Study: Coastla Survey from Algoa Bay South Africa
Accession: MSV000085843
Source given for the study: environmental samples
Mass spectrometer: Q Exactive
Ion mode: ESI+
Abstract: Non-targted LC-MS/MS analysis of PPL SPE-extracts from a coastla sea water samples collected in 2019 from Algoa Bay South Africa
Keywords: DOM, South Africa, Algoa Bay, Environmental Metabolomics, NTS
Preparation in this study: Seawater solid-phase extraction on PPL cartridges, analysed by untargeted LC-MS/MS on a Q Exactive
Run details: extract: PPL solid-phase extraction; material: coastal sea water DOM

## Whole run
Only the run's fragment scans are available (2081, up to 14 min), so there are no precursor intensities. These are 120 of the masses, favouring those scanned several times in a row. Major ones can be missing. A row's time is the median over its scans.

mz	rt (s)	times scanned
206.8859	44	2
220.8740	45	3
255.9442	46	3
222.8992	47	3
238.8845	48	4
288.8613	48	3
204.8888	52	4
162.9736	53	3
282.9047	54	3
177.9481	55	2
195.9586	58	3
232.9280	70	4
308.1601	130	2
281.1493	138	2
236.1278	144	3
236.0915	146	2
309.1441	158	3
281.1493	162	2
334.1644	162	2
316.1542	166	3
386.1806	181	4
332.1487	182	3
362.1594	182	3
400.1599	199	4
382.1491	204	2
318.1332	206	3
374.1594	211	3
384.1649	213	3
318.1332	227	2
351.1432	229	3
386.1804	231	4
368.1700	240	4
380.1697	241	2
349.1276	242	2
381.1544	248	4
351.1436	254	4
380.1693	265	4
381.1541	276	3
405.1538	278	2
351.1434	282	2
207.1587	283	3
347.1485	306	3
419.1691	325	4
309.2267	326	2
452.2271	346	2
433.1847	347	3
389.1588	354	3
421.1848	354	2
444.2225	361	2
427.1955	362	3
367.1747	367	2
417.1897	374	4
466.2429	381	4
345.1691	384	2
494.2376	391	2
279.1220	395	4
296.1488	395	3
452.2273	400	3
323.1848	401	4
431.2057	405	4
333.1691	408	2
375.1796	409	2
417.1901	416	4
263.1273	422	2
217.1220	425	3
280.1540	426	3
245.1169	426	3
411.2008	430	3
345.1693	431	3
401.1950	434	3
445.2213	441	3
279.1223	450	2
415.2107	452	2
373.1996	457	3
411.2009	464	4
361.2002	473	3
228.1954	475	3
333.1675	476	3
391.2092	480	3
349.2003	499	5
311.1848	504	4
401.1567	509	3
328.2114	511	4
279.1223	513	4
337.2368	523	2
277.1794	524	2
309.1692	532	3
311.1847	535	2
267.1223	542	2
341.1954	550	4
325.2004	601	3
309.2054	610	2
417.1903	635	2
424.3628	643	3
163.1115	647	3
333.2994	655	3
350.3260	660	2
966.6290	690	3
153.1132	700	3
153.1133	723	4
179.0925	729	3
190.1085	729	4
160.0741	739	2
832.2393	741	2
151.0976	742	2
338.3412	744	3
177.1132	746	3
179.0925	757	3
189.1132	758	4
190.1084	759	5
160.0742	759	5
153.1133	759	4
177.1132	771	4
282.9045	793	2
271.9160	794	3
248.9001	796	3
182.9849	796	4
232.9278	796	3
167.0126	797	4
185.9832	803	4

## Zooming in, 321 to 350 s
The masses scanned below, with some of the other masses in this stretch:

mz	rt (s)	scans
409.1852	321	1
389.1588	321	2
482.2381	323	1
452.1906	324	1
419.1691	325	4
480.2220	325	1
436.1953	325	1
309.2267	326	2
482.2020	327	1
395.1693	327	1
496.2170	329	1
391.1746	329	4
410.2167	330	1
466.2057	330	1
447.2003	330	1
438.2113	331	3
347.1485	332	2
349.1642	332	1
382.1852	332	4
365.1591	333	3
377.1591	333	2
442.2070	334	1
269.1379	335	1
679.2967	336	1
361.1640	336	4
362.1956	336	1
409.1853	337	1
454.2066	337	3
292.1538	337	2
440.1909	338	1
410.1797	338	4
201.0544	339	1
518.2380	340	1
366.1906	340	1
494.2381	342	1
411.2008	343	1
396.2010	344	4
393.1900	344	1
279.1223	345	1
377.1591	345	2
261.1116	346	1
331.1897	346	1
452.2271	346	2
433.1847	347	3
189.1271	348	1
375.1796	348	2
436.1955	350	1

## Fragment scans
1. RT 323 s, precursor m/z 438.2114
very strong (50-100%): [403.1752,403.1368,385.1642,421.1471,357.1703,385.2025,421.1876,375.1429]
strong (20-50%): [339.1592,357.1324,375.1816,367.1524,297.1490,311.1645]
Ion C22H32NO8+, likely [M+NH4]+ of C22H28O8; structure open. (p = 0.94).
Fragment ions:
- 297.1490 C19H21O3+
- 311.1645 C20H23O3+
- 339.1592 C21H23O4+
- 357.1703 C21H25O5+
- 375.1816 C21H27O6+ loss of CH5NO2
- 385.1642 C22H25O6+ loss of 2 H2O + NH3
- 403.1752 C22H27O7+ loss of H2O + NH3
- 421.1876 C22H29O8+ loss of NH3

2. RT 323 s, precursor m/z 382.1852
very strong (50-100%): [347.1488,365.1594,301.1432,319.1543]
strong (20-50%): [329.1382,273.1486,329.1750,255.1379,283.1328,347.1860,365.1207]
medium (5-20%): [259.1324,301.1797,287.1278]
Ion C19H28NO7+, likely [M+NH4]+ of C19H24O7; structure open. (p = 0.98).
Fragment ions:
- 255.1379 C17H19O2+
- 273.1486 C17H21O3+
- 283.1328 C18H19O3+
- 287.1278 C17H19O4+
- 301.1432 C18H21O4+
- 319.1543 C18H23O5+ loss of CH5NO2
- 329.1382 C19H21O5+ loss of 2 H2O + NH3
- 347.1488 C19H23O6+ loss of H2O + NH3
- 365.1594 C19H25O7+ loss of NH3

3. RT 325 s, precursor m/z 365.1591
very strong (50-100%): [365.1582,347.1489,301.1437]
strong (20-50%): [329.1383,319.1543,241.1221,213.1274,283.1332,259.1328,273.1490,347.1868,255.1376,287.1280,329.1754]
Composition C19H25O7+; not identified further. (p = 1.00).
Fragment ions:
- 213.1274 C15H17O+
- 241.1221 C16H17O2+
- 255.1376 C17H19O2+
- 259.1328 C16H19O3+
- 273.1490 C17H21O3+ loss of C2H4O4
- 283.1332 C18H19O3+
- 287.1280 C17H19O4+ loss of C2H6O3
- 301.1437 C18H21O4+ loss of CH2O2 + H2O
- 319.1543 C18H23O5+ loss of CH2O2
- 329.1383 C19H21O5+ loss of 2 H2O
- 347.1489 C19H23O6+ loss of H2O
- 365.1582 precursor

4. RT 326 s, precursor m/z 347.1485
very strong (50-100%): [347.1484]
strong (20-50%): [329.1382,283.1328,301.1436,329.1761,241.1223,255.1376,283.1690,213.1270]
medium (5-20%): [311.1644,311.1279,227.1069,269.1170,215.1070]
Composition C19H23O6+; not identified further. (p = 1.00).
Fragment ions:
- 213.1270 C15H17O+
- 215.1070 C14H15O2+
- 227.1069 C15H15O2+
- 241.1223 C16H17O2+
- 255.1376 C17H19O2+ loss of C2H4O4
- 269.1170 C17H17O3+ loss of C2H6O3
- 283.1328 C18H19O3+ loss of CH2O2 + H2O
- 301.1436 C18H21O4+ loss of CH2O2
- 311.1279 C19H19O4+ loss of 2 H2O
- 329.1382 C19H21O5+ loss of H2O
- 347.1484 precursor

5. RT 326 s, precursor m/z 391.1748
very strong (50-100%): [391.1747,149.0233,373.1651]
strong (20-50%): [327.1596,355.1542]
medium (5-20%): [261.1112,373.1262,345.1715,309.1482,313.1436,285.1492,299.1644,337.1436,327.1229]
Ion C21H27O7+, likely [M+H]+ of C21H26O7; structure open. (p = 0.88).
Fragment ions:
- 149.0233 C8H5O3+
- 285.1492 C18H21O3+
- 299.1644 C19H23O3+ loss of C2H4O4
- 309.1482 C20H21O3+
- 313.1436 C19H21O4+ loss of C2H6O3
- 327.1229 C19H19O5+
- 327.1596 C20H23O4+ loss of CH2O2 + H2O
- 337.1436 C21H21O4+ loss of 3 H2O
- 345.1715 C20H25O5+ loss of CH2O2
- 355.1542 C21H23O5+ loss of 2 H2O
- 373.1651 C21H25O6+ loss of H2O
- 391.1747 precursor

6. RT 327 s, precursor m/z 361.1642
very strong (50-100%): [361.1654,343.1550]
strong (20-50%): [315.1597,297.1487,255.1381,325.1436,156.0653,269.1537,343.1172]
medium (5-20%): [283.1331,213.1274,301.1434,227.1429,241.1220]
Composition C20H25O6+; not identified further. (p = 1.00).
Fragment ions:
- 213.1274 C15H17O+
- 227.1429 C16H19O+
- 241.1220 C16H17O2+
- 255.1381 C17H19O2+
- 269.1537 C18H21O2+ loss of C2H4O4
- 283.1331 C18H19O3+ loss of C2H6O3
- 297.1487 C19H21O3+ loss of CH2O2 + H2O
- 301.1434 C18H21O4+ loss of C2H4O2
- 315.1597 C19H23O4+ loss of CH2O2
- 325.1436 C20H21O4+ loss of 2 H2O
- 343.1550 C20H23O5+ loss of H2O
- 361.1654 precursor

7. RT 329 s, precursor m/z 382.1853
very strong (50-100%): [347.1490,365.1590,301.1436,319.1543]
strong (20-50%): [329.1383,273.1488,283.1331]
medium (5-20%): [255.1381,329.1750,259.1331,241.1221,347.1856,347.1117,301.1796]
Ion C19H28NO7+, likely [M+NH4]+ of C19H24O7; structure open. (p = 0.96).
Fragment ions:
- 241.1221 C16H17O2+
- 255.1381 C17H19O2+
- 259.1331 C16H19O3+
- 273.1488 C17H21O3+
- 283.1331 C18H19O3+
- 301.1436 C18H21O4+
- 319.1543 C18H23O5+ loss of CH5NO2
- 329.1383 C19H21O5+ loss of 2 H2O + NH3
- 347.1490 C19H23O6+ loss of H2O + NH3

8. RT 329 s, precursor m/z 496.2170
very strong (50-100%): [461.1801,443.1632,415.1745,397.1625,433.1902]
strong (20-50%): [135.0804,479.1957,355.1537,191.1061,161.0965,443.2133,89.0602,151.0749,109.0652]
Ion C24H34NO10+, likely [M+NH4]+ of C24H30O10; structure open. (p = 0.77).
Fragment ions:
- 89.0602 C4H9O2+
- 109.0652 C7H9O+
- 151.0749 C9H11O2+
- 161.0965 C11H13O+
- 191.1061 C12H15O2+
- 355.1537 C21H23O5+

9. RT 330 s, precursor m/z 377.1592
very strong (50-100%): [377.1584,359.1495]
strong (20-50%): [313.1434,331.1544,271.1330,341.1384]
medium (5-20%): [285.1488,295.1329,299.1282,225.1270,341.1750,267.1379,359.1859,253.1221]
Composition C20H25O7+; not identified further. (p = 1.00).
Fragment ions:
- 225.1270 C16H17O+
- 253.1221 C17H17O2+
- 267.1379 C18H19O2+
- 271.1330 C17H19O3+
- 285.1488 C18H21O3+ loss of C2H4O4
- 295.1329 C19H19O3+
- 299.1282 C18H19O4+ loss of C2H6O3
- 313.1434 C19H21O4+ loss of CH2O2 + H2O
- 331.1544 C19H23O5+ loss of CH2O2
- 341.1384 C20H21O5+ loss of 2 H2O
- 359.1495 C20H23O6+ loss of H2O
- 377.1584 precursor

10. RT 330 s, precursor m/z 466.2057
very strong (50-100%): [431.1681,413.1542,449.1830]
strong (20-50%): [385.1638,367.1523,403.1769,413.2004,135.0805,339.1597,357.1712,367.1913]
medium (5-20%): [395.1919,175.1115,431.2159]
Ion C23H32NO9+, likely [M+NH4]+ of C23H28O9; structure open. (p = 0.92).
Fragment ions:
- 175.1115 C12H15O+
- 339.1597 C21H23O4+
- 357.1712 C21H25O5+
- 403.1769 C22H27O7+ loss of CH5NO2
- 449.1830 C23H29O9+ loss of NH3

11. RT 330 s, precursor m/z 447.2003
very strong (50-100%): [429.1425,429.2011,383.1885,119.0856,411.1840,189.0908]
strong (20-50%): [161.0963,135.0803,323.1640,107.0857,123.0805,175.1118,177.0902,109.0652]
Ion formula probably C24H31O8+. (p = 0.83).
Fragment ions:
- 107.0857 C8H11+
- 109.0652 C7H9O+
- 119.0856 C9H11+
- 123.0805 C8H11O+
- 161.0963 C11H13O+
- 175.1118 C12H15O+
- 189.0908 C12H13O2+
- 323.1640 C21H23O3+

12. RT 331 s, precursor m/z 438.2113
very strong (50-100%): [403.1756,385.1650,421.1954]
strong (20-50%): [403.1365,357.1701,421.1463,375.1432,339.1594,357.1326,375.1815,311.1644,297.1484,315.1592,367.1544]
Ion C22H32NO8+, likely [M+NH4]+ of C22H28O8; structure open. (p = 0.94).
Fragment ions:
- 297.1484 C19H21O3+
- 311.1644 C20H23O3+
- 315.1592 C19H23O4+
- 339.1594 C21H23O4+
- 357.1701 C21H25O5+
- 367.1544 C22H23O5+
- 375.1815 C21H27O6+ loss of CH5NO2
- 385.1650 C22H25O6+ loss of 2 H2O + NH3
- 403.1756 C22H27O7+ loss of H2O + NH3

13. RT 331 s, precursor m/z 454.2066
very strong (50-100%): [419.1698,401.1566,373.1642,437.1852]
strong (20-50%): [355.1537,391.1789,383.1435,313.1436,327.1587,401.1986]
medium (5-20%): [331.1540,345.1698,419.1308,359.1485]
Ion C22H32NO9+, likely [M+NH4]+ of C22H28O9; structure open. (p = 0.90). Likely class: Prenol lipids.
Fragment ions:
- 313.1436 C19H21O4+
- 331.1540 C19H23O5+
- 345.1698 C20H25O5+
- 355.1537 C21H23O5+
- 373.1642 C21H25O6+
- 419.1698 C22H27O8+ loss of H2O + NH3

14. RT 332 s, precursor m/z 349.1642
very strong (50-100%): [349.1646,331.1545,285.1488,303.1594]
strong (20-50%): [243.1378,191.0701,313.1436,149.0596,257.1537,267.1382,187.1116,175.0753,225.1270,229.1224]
Composition C19H25O6+; not identified further. (p = 1.00).
Fragment ions:
- 149.0596 C9H9O2+
- 175.0753 C11H11O2+
- 187.1116 C13H15O+
- 191.0701 C11H11O3+
- 225.1270 C16H17O+
- 229.1224 C15H17O2+
- 243.1378 C16H19O2+
- 257.1537 C17H21O2+ loss of C2H4O4
- 267.1382 C18H19O2+
- 285.1488 C18H21O3+ loss of CH2O2 + H2O
- 303.1594 C18H23O4+ loss of CH2O2
- 313.1436 C19H21O4+ loss of 2 H2O
- 331.1545 C19H23O5+ loss of H2O
- 349.1646 precursor

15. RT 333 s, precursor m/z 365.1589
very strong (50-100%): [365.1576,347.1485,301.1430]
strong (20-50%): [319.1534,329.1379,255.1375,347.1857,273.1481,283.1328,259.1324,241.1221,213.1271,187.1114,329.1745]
Precursor loses H2O to 347.1485, 2 H2O to 329.1379, CH2O2 + H2O to 301.1430.

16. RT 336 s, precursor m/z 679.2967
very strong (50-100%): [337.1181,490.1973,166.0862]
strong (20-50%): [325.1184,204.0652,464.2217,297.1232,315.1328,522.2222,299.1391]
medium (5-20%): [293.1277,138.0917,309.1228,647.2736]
Tentatively Hv-NCC-1, COC(=O)C1C(=O)c2c([nH]c(Cc3[nH]c(C=O)c(C)c3CCO)c2C)C1c1[nH]c(CC2NC(=O)C(C(O)CO)=C2C)c(C)c1CCC(=O)O (C35H42N4O10, [M+H]+). (p = 0.55). Likely class: Tetrapyrroles and derivatives.
Possible structures for C35H42N4O10 [M+H]+ (probability):
- Hv-NCC-1, COC(=O)C1C(=O)c2c([nH]c(Cc3[nH]c(C=O)c(C)c3CCO)c2C)C1c1[nH]c(CC2NC(=O)C(C(O)CO)=C2C)c(C)c1CCC(=O)O: 55%
- none of these: 45%
Fragment ions:
- 138.0917 C8H12NO+
- 166.0862 C9H12NO2+
- 204.0652 C11H10NO3+
- 297.1232 C17H17N2O3+
- 299.1391 C17H19N2O3+
- 315.1328 C14H21NO7+•
- 325.1184 C18H17N2O4+
- 337.1181 C19H17N2O4+
- 490.1973 C27H28N3O6+
- 522.2222 C25H34N2O10+•
- 647.2736 C34H39N4O9+ loss of CH4O

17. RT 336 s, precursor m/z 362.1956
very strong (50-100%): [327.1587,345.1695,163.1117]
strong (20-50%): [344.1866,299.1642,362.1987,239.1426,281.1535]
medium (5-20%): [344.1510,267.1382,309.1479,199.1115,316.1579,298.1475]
Composition C20H28NO5+; not identified further. (p = 1.00).
Fragment ions:
- 163.1117 C11H15O+
- 199.1115 C14H15O+
- 239.1426 C17H19O+
- 267.1382 C18H19O2+
- 281.1535 C19H21O2+
- 299.1642 C19H23O3+ loss of CH5NO2
- 344.1866 C20H26NO4+ loss of H2O
- 345.1695 C20H25O5+ loss of NH3
- 362.1987 precursor

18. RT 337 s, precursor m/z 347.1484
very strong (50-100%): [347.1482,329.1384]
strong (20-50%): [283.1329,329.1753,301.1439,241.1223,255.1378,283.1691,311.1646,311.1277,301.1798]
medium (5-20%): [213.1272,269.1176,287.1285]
Ion C19H23O6+, likely [M+H]+ of C19H22O6; structure open. (p = 0.76).
Possible structures for C19H22O6 [M+H]+ (probability):
- Gibberellic acid, C=C1CC23CC1(O)CCC2C12C=CC(O)C(C)(C(=O)O1)C2C3C(=O)O: 8%
- Ponalactone A, CC(C)C1OC(=O)C=C2C1=CC1OC(=O)C3(C)C(O)C4OC4C2(C)C13: 6%
- none of these: 86%
Fragment ions:
- 213.1272 C15H17O+
- 241.1223 C16H17O2+
- 255.1378 C17H19O2+ loss of C2H4O4
- 269.1176 C17H17O3+ loss of C2H6O3
- 283.1329 C18H19O3+ loss of CH2O2 + H2O
- 287.1285 C17H19O4+ loss of C2H4O2
- 301.1439 C18H21O4+ loss of CH2O2
- 311.1277 C19H19O4+ loss of 2 H2O
- 329.1384 C19H21O5+ loss of H2O
- 347.1482 precursor

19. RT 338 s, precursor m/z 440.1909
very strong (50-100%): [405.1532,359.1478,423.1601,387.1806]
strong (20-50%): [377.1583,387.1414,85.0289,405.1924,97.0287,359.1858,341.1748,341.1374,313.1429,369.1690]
Ion C21H30NO9+, likely [M+NH4]+ of C21H26O9; structure open.

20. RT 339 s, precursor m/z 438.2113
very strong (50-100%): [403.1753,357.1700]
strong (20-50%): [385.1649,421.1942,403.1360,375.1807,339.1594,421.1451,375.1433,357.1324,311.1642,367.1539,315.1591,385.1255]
Ion C22H32NO8+, likely [M+NH4]+ of C22H28O8; structure open. (p = 0.93).
Fragment ions:
- 311.1642 C20H23O3+
- 315.1591 C19H23O4+
- 339.1594 C21H23O4+
- 357.1700 C21H25O5+
- 367.1539 C22H23O5+
- 375.1807 C21H27O6+ loss of CH5NO2
- 385.1649 C22H25O6+ loss of 2 H2O + NH3
- 403.1753 C22H27O7+ loss of H2O + NH3

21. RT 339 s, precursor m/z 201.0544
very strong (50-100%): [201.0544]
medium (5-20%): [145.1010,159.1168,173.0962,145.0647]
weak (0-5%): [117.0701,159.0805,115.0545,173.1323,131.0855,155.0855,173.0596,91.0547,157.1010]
Ion formula probably C12H9O3+. The call may need more than this one scan.

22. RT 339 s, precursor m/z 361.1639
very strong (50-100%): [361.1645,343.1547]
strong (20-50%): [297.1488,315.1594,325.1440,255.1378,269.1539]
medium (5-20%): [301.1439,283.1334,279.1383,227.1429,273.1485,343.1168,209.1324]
Composition C20H25O6+; not identified further. (p = 1.00).
Fragment ions:
- 209.1324 C16H17+
- 227.1429 C16H19O+
- 255.1378 C17H19O2+
- 269.1539 C18H21O2+ loss of C2H4O4
- 273.1485 C17H21O3+ loss of C3H4O3
- 279.1383 C19H19O2+
- 283.1334 C18H19O3+ loss of C2H6O3
- 297.1488 C19H21O3+ loss of CH2O2 + H2O
- 301.1439 C18H21O4+ loss of C2H4O2
- 315.1594 C19H23O4+ loss of CH2O2
- 325.1440 C20H21O4+ loss of 2 H2O
- 343.1547 C20H23O5+ loss of H2O
- 361.1645 precursor

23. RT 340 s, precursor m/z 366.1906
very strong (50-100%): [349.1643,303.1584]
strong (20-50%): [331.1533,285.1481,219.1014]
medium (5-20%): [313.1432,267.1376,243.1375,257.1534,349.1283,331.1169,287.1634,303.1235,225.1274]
Ion C19H28NO6+, likely [M+NH4]+ of C19H24O6; structure open.

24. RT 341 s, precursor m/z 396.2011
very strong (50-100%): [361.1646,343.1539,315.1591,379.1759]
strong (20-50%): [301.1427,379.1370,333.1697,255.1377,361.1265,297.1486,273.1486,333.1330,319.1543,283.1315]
Ion C20H30NO7+, likely [M+NH4]+ of C20H26O7; structure open. (p = 0.97).
Fragment ions:
- 255.1377 C17H19O2+
- 273.1486 C17H21O3+
- 297.1486 C19H21O3+
- 315.1591 C19H23O4+
- 319.1543 C18H23O5+ loss of C2H7NO2
- 333.1330 C18H21O6+
- 333.1697 C19H25O5+ loss of CH5NO2
- 343.1539 C20H23O5+ loss of 2 H2O + NH3
- 361.1646 C20H25O6+ loss of H2O + NH3
- 379.1759 C20H27O7+ loss of NH3

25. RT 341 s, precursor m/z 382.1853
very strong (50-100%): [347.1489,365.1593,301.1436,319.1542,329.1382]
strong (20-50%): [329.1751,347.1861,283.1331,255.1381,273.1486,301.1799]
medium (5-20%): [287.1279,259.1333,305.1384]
Ion C19H28NO7+, likely [M+NH4]+ of C19H24O7; structure open. (p = 0.97).
Fragment ions:
- 255.1381 C17H19O2+
- 259.1333 C16H19O3+
- 273.1486 C17H21O3+
- 283.1331 C18H19O3+
- 287.1279 C17H19O4+
- 301.1436 C18H21O4+
- 305.1384 C17H21O5+ loss of C2H7NO2
- 319.1542 C18H23O5+ loss of CH5NO2
- 329.1382 C19H21O5+ loss of 2 H2O + NH3
- 347.1489 C19H23O6+ loss of H2O + NH3
- 365.1593 C19H25O7+ loss of NH3

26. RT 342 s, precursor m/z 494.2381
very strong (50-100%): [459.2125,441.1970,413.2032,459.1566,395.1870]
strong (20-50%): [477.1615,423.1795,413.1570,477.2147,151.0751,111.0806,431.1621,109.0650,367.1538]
Ion C25H36NO9+, likely [M+NH4]+ of C25H32O9; structure open. (p = 0.94).
Fragment ions:
- 109.0650 C7H9O+
- 111.0806 C7H11O+
- 151.0751 C9H11O2+
- 367.1538 C22H23O5+
- 395.1870 C24H27O5+

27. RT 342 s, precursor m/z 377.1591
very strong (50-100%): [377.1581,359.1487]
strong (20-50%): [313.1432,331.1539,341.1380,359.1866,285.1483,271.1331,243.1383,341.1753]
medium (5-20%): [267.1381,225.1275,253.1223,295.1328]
Composition C20H25O7+; not identified further. (p = 1.00).
Fragment ions:
- 225.1275 C16H17O+
- 243.1383 C16H19O2+
- 253.1223 C17H17O2+
- 267.1381 C18H19O2+
- 271.1331 C17H19O3+
- 285.1483 C18H21O3+ loss of C2H4O4
- 295.1328 C19H19O3+
- 313.1432 C19H21O4+ loss of CH2O2 + H2O
- 331.1539 C19H23O5+ loss of CH2O2
- 359.1487 C20H23O6+ loss of H2O
- 377.1581 precursor

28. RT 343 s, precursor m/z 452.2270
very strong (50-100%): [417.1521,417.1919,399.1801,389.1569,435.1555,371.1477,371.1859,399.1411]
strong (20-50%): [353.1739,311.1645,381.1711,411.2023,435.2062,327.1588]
Composition C23H34NO8+; not identified further. (p = 0.99).
Fragment ions:
- 311.1645 C20H23O3+
- 327.1588 C20H23O4+
- 371.1859 C22H27O5+
- 381.1711 C23H25O5+
- 399.1801 C23H27O6+ loss of 2 H2O + NH3
- 411.2023 C21H31O8+ loss of C2H3N
- 417.1919 C23H29O7+ loss of H2O + NH3

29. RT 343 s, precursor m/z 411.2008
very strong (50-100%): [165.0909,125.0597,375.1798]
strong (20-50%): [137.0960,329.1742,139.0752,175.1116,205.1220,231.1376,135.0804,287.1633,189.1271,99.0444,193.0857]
Ion C21H31O8+, likely [M+H]+ of C21H30O8; structure open. (p = 0.81).
Fragment ions:
- 99.0444 C5H7O2+
- 125.0597 C7H9O2+
- 137.0960 C9H13O+
- 139.0752 C8H11O2+
- 165.0909 C10H13O2+
- 175.1116 C12H15O+
- 189.1271 C13H17O+
- 193.0857 C11H13O3+
- 205.1220 C13H17O2+
- 231.1376 C15H19O2+
- 375.1798 C21H27O6+ loss of 2 H2O

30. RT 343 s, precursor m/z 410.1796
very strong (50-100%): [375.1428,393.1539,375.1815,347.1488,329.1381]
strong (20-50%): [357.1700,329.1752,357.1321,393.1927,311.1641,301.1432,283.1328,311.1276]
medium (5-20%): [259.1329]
Ion C20H28NO8+, likely [M+NH4]+ of C20H24O8; structure open.

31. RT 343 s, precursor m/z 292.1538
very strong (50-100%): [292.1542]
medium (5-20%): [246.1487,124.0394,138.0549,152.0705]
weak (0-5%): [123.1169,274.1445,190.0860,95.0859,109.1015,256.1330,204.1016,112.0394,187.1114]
Ion C16H22NO4+, likely [M+H]+ of C16H21NO4; structure open. (p = 0.98).
Fragment ions:
- 95.0859 C7H11+
- 109.1015 C8H13+
- 112.0394 C5H6NO2+
- 123.1169 C9H15+
- 124.0394 C6H6NO2+
- 138.0549 C7H8NO2+
- 152.0705 C8H10NO2+
- 187.1114 C13H15O+
- 190.0860 C11H12NO2+
- 204.1016 C12H14NO2+ loss of C4H8O2
- 246.1487 C15H20NO2+ loss of CH2O2
- 256.1330 C16H18NO2+ loss of 2 H2O
- 274.1445 C16H20NO3+ loss of H2O
- 292.1542 precursor

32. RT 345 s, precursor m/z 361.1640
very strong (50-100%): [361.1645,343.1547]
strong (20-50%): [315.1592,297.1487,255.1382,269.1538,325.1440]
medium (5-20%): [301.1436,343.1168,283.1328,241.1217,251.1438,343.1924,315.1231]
Composition C20H25O6+; not identified further. (p = 1.00).
Fragment ions:
- 251.1438 C18H19O+
- 255.1382 C17H19O2+
- 269.1538 C18H21O2+ loss of C2H4O4
- 283.1328 C18H19O3+ loss of C2H6O3
- 297.1487 C19H21O3+ loss of CH2O2 + H2O
- 301.1436 C18H21O4+ loss of C2H4O2
- 315.1231 C18H19O5+ loss of C2H6O
- 315.1592 C19H23O4+ loss of CH2O2
- 325.1440 C20H21O4+ loss of 2 H2O
- 343.1547 C20H23O5+ loss of H2O
- 361.1645 precursor

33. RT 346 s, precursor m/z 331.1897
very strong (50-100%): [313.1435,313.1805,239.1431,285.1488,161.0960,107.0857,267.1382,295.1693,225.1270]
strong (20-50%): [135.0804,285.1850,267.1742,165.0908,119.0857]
Precursor loses H2O to 313.1805, 2 H2O to 295.1693, CH2O2 to 285.1850, C2H6O to 285.1488. Small ions: 161.0960 C11H13O+, 119.0857 C9H11+, 107.0857 C8H11+.

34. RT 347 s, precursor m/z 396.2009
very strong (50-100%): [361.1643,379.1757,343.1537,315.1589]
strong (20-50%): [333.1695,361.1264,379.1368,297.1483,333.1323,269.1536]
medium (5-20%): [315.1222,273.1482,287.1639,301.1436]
Ion C20H30NO7+, likely [M+NH4]+ of C20H26O7; structure open. (p = 0.97).
Fragment ions:
- 269.1536 C18H21O2+
- 273.1482 C17H21O3+
- 287.1639 C18H23O3+
- 297.1483 C19H21O3+
- 301.1436 C18H21O4+
- 315.1589 C19H23O4+
- 333.1695 C19H25O5+ loss of CH5NO2
- 343.1537 C20H23O5+ loss of 2 H2O + NH3
- 361.1643 C20H25O6+ loss of H2O + NH3
- 379.1757 C20H27O7+ loss of NH3

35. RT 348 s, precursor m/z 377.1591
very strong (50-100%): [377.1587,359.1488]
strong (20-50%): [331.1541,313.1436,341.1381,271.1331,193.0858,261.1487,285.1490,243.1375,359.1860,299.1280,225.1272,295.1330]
Composition C20H25O7+; not identified further. (p = 1.00).
Fragment ions:
- 193.0858 C11H13O3+
- 225.1272 C16H17O+
- 243.1375 C16H19O2+
- 261.1487 C16H21O3+
- 271.1331 C17H19O3+
- 285.1490 C18H21O3+ loss of C2H4O4
- 295.1330 C19H19O3+
- 299.1280 C18H19O4+ loss of C2H6O3
- 313.1436 C19H21O4+ loss of CH2O2 + H2O
- 331.1541 C19H23O5+ loss of CH2O2
- 341.1381 C20H21O5+ loss of 2 H2O
- 359.1488 C20H23O6+ loss of H2O
- 377.1587 precursor

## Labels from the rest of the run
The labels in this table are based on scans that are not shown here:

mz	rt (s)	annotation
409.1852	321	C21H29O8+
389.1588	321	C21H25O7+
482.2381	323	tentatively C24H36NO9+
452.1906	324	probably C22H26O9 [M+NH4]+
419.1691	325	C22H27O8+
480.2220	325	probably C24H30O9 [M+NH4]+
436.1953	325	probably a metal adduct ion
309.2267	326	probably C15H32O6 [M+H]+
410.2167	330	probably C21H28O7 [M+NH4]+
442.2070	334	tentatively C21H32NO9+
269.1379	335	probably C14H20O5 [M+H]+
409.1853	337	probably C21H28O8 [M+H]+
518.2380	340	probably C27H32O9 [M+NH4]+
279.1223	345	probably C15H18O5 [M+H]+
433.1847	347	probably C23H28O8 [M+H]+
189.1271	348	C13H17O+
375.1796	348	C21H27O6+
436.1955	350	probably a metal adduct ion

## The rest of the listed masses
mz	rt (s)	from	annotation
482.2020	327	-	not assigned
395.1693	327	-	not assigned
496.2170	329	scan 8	probably C24H30O10 [M+NH4]+
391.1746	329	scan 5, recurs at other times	probably C21H26O7 [M+H]+ (perhaps background, or a peak's tail)
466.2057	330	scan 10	probably C23H28O9 [M+NH4]+
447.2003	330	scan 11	tentatively C24H31O8+
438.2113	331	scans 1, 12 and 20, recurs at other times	probably C22H28O8 [M+NH4]+ (perhaps background, or a peak's tail)
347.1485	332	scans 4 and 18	probably C19H22O6 [M+H]+
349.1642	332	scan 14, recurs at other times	C19H25O6+ (perhaps background, or a peak's tail)
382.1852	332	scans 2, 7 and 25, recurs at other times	probably C19H24O7 [M+NH4]+ (perhaps background, or a peak's tail)
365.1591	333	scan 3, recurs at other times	C19H25O7+ (perhaps background, or a peak's tail)
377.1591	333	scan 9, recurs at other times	C20H25O7+ (perhaps background, or a peak's tail)
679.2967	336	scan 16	tentatively Hv-NCC-1, C35H42N4O10 [M+H]+
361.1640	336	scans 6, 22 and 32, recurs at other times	C20H25O6+ (perhaps background, or a peak's tail)
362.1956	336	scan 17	C20H28NO5+
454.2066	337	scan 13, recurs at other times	probably C22H28O9 [M+NH4]+ (perhaps background, or a peak's tail)
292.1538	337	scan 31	probably C16H21NO4 [M+H]+
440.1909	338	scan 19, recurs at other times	probably C21H26O9 [M+NH4]+ (perhaps background, or a peak's tail)
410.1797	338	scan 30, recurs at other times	probably C20H24O8 [M+NH4]+ (perhaps background, or a peak's tail)
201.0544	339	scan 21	tentatively C12H9O3+
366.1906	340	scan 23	probably C19H24O6 [M+NH4]+
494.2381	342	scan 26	probably C25H32O9 [M+NH4]+
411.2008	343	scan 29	probably C21H30O8 [M+H]+
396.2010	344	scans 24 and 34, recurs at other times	probably C20H26O7 [M+NH4]+ (perhaps background, or a peak's tail)
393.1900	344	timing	probably [M+H-H2O]+ of the molecule that gives 411.2008 (C21H30O8)
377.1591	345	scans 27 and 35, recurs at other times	C20H25O7+ (perhaps background, or a peak's tail)
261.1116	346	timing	probably [M+H-H2O]+ of the molecule that gives 279.1223 (C15H18O5)
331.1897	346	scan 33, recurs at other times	not assigned (perhaps background, or a peak's tail)
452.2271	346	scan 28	C23H34NO8+

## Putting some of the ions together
- At 343 s, 2 masses probably come from one molecule, C21H30O8: 411.2008 [M+H]+ and 393.1900 [M+H-H2O]+.
- At 345 s, 2 masses probably come from one molecule, C15H18O5: 279.1223 [M+H]+ and 261.1116 [M+H-H2O]+.